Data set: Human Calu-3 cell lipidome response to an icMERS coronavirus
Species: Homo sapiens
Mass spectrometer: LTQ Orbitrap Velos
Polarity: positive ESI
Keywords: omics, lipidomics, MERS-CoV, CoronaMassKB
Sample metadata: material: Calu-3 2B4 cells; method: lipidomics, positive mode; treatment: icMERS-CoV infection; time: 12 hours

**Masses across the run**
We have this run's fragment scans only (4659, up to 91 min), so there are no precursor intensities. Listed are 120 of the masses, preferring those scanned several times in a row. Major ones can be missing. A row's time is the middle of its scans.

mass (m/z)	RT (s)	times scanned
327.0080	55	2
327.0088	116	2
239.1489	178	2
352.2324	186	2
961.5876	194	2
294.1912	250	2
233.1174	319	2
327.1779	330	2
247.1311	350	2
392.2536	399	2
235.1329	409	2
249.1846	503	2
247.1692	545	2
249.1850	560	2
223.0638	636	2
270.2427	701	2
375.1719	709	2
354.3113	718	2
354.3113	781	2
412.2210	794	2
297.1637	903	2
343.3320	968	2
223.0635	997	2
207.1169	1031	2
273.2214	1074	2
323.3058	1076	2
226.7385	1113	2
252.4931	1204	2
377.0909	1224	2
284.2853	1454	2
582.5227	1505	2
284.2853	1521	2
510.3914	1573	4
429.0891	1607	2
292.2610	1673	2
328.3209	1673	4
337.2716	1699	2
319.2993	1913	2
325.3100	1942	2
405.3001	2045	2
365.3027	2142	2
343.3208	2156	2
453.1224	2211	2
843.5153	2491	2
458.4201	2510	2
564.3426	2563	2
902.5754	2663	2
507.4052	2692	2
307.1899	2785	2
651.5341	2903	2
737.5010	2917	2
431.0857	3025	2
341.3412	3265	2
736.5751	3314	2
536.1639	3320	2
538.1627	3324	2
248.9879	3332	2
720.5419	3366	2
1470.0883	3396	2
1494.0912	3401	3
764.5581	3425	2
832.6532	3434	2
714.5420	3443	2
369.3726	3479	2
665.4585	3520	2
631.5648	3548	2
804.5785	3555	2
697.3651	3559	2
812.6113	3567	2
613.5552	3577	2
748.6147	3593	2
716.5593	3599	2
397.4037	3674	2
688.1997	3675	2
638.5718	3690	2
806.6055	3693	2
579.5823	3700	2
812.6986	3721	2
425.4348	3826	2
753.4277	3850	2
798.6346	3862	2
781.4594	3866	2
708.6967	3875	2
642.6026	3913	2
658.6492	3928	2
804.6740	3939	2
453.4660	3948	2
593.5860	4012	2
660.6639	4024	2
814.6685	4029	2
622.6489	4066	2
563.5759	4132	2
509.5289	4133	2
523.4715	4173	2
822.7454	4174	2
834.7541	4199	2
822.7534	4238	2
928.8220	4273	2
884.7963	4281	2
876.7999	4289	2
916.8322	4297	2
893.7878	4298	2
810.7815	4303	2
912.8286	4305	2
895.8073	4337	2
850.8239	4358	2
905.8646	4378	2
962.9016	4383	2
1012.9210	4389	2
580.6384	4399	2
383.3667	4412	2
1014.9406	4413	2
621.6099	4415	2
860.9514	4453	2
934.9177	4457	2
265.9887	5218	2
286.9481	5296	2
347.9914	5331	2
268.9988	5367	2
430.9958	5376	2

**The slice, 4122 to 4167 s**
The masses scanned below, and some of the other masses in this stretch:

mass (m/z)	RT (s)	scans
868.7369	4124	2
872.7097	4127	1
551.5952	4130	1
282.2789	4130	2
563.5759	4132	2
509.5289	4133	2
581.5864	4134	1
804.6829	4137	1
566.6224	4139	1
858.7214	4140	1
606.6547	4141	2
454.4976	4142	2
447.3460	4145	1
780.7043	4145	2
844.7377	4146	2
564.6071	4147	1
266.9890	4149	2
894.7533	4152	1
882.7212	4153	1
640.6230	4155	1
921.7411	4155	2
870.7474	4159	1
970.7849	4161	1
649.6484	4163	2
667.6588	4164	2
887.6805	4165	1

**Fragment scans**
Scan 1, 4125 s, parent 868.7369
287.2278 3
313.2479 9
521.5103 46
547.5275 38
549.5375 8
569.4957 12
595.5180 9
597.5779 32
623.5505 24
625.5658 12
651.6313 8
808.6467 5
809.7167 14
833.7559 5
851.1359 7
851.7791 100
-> Best ion formula, uncertain: C55H98NO6+.

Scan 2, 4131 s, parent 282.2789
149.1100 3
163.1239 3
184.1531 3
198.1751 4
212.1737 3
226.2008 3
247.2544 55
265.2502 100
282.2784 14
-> Best ion formula, uncertain: C18H36NO+.

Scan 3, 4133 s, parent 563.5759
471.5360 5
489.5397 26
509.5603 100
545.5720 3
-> Best ion formula, uncertain: C38H75O2+. This scan alone may not settle the call.

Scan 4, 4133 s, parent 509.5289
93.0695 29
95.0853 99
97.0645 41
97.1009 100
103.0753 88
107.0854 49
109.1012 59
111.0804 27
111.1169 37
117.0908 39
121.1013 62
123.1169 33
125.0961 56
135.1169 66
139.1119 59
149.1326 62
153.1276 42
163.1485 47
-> Best ion formula, uncertain: C34H69O2+.
Peak assignments:
  93.0695: C7H9+
  95.0853: C7H11+
  97.0645: C6H9O+
  97.1009: C7H13+
  103.0753: C5H11O2+
  107.0854: C8H11+
  109.1012: C8H13+
  111.0804: C7H11O+
  111.1169: C8H15+
  117.0908: C6H13O2+
  121.1013: C9H13+
  123.1169: C9H15+
  125.0961: C8H13O+
  135.1169: C10H15+
  139.1119: C9H15O+
  149.1326: C11H17+
  153.1276: C10H17O+
  163.1485: C12H19+

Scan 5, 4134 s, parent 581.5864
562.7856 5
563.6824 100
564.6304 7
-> Best ion formula, uncertain: C38H77O3+. Another ion of the same compound would help confirm this.

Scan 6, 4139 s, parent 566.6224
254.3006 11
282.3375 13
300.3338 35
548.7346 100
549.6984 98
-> Likely inorganic or metal-containing ion.

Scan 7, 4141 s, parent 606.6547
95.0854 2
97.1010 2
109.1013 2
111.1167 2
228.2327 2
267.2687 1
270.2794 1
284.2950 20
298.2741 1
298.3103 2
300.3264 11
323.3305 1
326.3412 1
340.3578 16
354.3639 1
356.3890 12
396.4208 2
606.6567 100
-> Tentative formulas, best first: C41H84NO+ 0.76. If C41H84NO+: peaks explained: 396.4208 C26H54NO+, 356.3890 C23H50NO+, 340.3578 C22H46NO+, 326.3412 C21H44NO+, 323.3305 C22H43O+, 300.3264 C19H42NO+, 298.3103 C19H40NO+, 284.2950 C18H38NO+, 270.2794 C17H36NO+, 267.2687 C18H35O+, 228.2327 C14H30NO+, 111.1167 C8H15+, 109.1013 C8H13+, 97.1010 C7H13+, 95.0854 C7H11+. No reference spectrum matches.

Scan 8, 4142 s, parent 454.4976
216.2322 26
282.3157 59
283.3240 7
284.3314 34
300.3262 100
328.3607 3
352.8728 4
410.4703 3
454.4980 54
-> Likely formula C30H64NO ([M]+, ion C30H64NO+).
Peak assignments:
  216.2322: C13H30NO+
  282.3157: C19H40N+
  284.3314: C19H42N+
  300.3262: C19H42NO+
  454.4980: C30H64NO+ (precursor)

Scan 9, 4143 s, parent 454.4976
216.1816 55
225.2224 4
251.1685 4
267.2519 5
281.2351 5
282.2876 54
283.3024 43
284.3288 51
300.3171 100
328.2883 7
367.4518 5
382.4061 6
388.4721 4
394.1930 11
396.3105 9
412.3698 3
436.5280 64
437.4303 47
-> Ion formula C30H64NO+; adduct and structure open. This scan alone may not settle the call. Much of the strong signal is not assigned to this ion.

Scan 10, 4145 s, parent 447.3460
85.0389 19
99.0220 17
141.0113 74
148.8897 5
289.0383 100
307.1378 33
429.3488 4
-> Best ion formula, uncertain: C28H47O4+. This scan alone may not settle the call. Much of the strong signal is not assigned to this ion.

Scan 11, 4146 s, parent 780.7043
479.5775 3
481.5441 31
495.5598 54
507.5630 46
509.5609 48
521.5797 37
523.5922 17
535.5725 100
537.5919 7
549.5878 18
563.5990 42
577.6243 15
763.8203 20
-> Ion formula C48H94NO6+; adduct and structure open. This scan alone may not settle the call.

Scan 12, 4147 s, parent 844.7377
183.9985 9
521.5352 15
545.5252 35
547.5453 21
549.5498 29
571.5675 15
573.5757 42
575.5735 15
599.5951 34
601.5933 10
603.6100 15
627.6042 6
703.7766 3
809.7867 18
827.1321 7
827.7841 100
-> Best ion formula, uncertain: C53H98NO6+.

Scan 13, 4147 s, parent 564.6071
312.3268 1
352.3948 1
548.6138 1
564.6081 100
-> Ion formula C38H78NO+; adduct and structure open.
Possible structures for C38H77NO [M+H]+ (probability):
  N-octadecylicosanamide, CCCCCCCCCCCCCCCCCCCC(=O)NCCCCCCCCCCCCCCCCCC (0.13)
  N-ethyl-N-octadecyloctadecanamide, CCCCCCCCCCCCCCCCCCN(CC)C(=O)CCCCCCCCCCCCCCCCC (0.05)
  N,N-dioctadecylacetamide, CCCCCCCCCCCCCCCCCCN(CCCCCCCCCCCCCCCCCC)C(C)=O (0.04)
  other (0.78)
Peak assignments:
  312.3268: C20H42NO+
  352.3948: C24H50N+
  564.6081: C38H78NO+ (precursor)

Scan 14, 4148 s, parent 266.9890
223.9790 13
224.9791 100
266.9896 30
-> Likely inorganic or metal-containing ion.

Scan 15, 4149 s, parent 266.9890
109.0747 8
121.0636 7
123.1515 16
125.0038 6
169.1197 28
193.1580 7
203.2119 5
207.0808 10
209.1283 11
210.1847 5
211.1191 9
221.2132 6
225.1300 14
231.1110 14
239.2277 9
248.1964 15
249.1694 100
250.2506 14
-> Likely inorganic or metal-containing ion. This scan alone may not settle the call.

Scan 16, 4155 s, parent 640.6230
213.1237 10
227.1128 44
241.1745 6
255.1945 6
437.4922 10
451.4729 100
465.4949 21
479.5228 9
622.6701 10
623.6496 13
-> Best ion formula, uncertain: C40H82NO4+.

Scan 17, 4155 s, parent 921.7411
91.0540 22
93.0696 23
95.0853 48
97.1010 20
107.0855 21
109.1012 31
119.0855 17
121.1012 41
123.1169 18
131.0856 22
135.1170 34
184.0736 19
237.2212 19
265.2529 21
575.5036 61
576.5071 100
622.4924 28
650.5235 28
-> Best ion formula, uncertain: C52H103N2NaO7P+. Another ion of the same compound would help confirm this.
Peak assignments:
  91.0540: C7H7+
  93.0696: C7H9+
  95.0853: C7H11+
  97.1010: C7H13+
  107.0855: C8H11+
  109.1012: C8H13+
  119.0855: C9H11+
  121.1012: C9H13+
  123.1169: C9H15+
  131.0856: C10H11+
  135.1170: C10H15+
  237.2212: C16H29O+
  265.2529: C18H33O+
  622.4924: C35H70NNaO4P+
  650.5235: C37H74NNaO4P+

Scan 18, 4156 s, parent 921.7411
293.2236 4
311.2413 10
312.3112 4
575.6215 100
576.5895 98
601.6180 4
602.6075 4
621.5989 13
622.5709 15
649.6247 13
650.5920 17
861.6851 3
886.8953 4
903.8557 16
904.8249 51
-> Best ion formula, uncertain: C52H103N2NaO7P+. Another ion of the same compound would help confirm this.

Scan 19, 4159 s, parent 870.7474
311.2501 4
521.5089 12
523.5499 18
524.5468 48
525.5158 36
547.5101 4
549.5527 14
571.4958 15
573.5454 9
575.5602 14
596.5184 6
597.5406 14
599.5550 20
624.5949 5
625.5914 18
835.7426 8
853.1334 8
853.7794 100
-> Ion formula C55H98NO6+; adduct and structure open. The selected precursor is its M+2 isotope peak.

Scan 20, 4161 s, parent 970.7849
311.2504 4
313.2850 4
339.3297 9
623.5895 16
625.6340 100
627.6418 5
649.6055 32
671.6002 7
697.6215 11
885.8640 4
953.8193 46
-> Best ion formula, uncertain: C63H104NO6+.

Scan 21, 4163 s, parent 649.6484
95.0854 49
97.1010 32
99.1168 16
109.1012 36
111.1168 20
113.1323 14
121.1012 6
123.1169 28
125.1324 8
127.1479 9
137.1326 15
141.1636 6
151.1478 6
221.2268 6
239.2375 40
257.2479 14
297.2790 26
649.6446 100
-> Tentative formulas, best first: C43H85O3+ 0.88. If right, neutral C43H84O3, [M+H]+. If C43H85O3+: assigned product ions: 297.2790 C19H37O2+, 257.2479 C16H33O2+, 239.2375 C16H31O+, 221.2268 C16H29+, 151.1478 C11H19+, 141.1636 C10H21+, 137.1326 C10H17+, 127.1479 C9H19+, 125.1324 C9H17+, 123.1169 C9H15+, 121.1012 C9H13+, 113.1323 C8H17+, 111.1168 C8H15+, 109.1012 C8H13+, 99.1168 C7H15+, 97.1010 C7H13+, 95.0854 C7H11+. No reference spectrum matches.

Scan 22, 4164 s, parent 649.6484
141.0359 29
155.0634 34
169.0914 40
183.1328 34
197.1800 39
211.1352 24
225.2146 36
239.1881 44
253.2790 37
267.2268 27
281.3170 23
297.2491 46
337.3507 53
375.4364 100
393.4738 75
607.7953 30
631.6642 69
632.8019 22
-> Best ion formula, uncertain: C43H85O3+. Another ion of the same compound would help confirm this. Much of the strong signal is not assigned to this ion.

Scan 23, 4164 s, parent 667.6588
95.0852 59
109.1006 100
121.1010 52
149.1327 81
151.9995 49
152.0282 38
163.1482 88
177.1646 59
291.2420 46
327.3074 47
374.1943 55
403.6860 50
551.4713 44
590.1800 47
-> Best ion formula, uncertain: C43H87O4+. This scan alone may not settle the call.
Peak assignments:
  95.0852: C7H11+
  109.1006: C8H13+
  121.1010: C9H13+
  149.1327: C11H17+
  163.1482: C12H19+
  177.1646: C13H21+

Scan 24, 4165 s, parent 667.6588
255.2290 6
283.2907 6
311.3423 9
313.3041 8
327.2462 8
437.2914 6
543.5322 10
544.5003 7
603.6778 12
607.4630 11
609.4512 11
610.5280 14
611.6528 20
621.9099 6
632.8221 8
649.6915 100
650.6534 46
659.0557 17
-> Best ion formula, uncertain: C43H87O4+. This scan alone may not settle the call.

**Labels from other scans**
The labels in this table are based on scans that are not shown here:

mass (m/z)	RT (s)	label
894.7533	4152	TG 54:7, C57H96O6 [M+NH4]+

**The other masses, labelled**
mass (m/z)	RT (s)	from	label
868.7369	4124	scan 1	tentatively C55H98NO6+
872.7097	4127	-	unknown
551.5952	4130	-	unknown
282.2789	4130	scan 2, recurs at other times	tentatively C18H36NO+ (perhaps background, or a peak's tail)
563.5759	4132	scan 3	tentatively C38H75O2+
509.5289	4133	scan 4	tentatively C34H69O2+
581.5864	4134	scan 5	tentatively C38H77O3+
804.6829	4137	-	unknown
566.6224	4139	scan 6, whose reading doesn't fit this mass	unknown
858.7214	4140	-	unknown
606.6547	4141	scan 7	unknown
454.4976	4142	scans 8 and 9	probably C30H64NO [M]+
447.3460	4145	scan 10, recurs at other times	tentatively C28H47O4+ (the spectrum may be mixed) (perhaps background, or a peak's tail)
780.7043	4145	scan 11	probably C48H94NO6+
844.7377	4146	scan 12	tentatively C53H98NO6+
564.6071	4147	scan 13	C38H78NO+
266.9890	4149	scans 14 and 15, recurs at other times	probably an inorganic or metal-containing ion (perhaps background, or a peak's tail)
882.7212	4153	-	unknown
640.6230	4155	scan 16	tentatively C40H82NO4+
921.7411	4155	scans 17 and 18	tentatively C52H103N2NaO7P+
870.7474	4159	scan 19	perhaps an isotope peak of C55H98NO6+
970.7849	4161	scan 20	tentatively C63H104NO6+
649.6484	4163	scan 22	tentatively C43H85O3+ (the spectrum may be mixed)
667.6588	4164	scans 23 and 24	tentatively C43H87O4+
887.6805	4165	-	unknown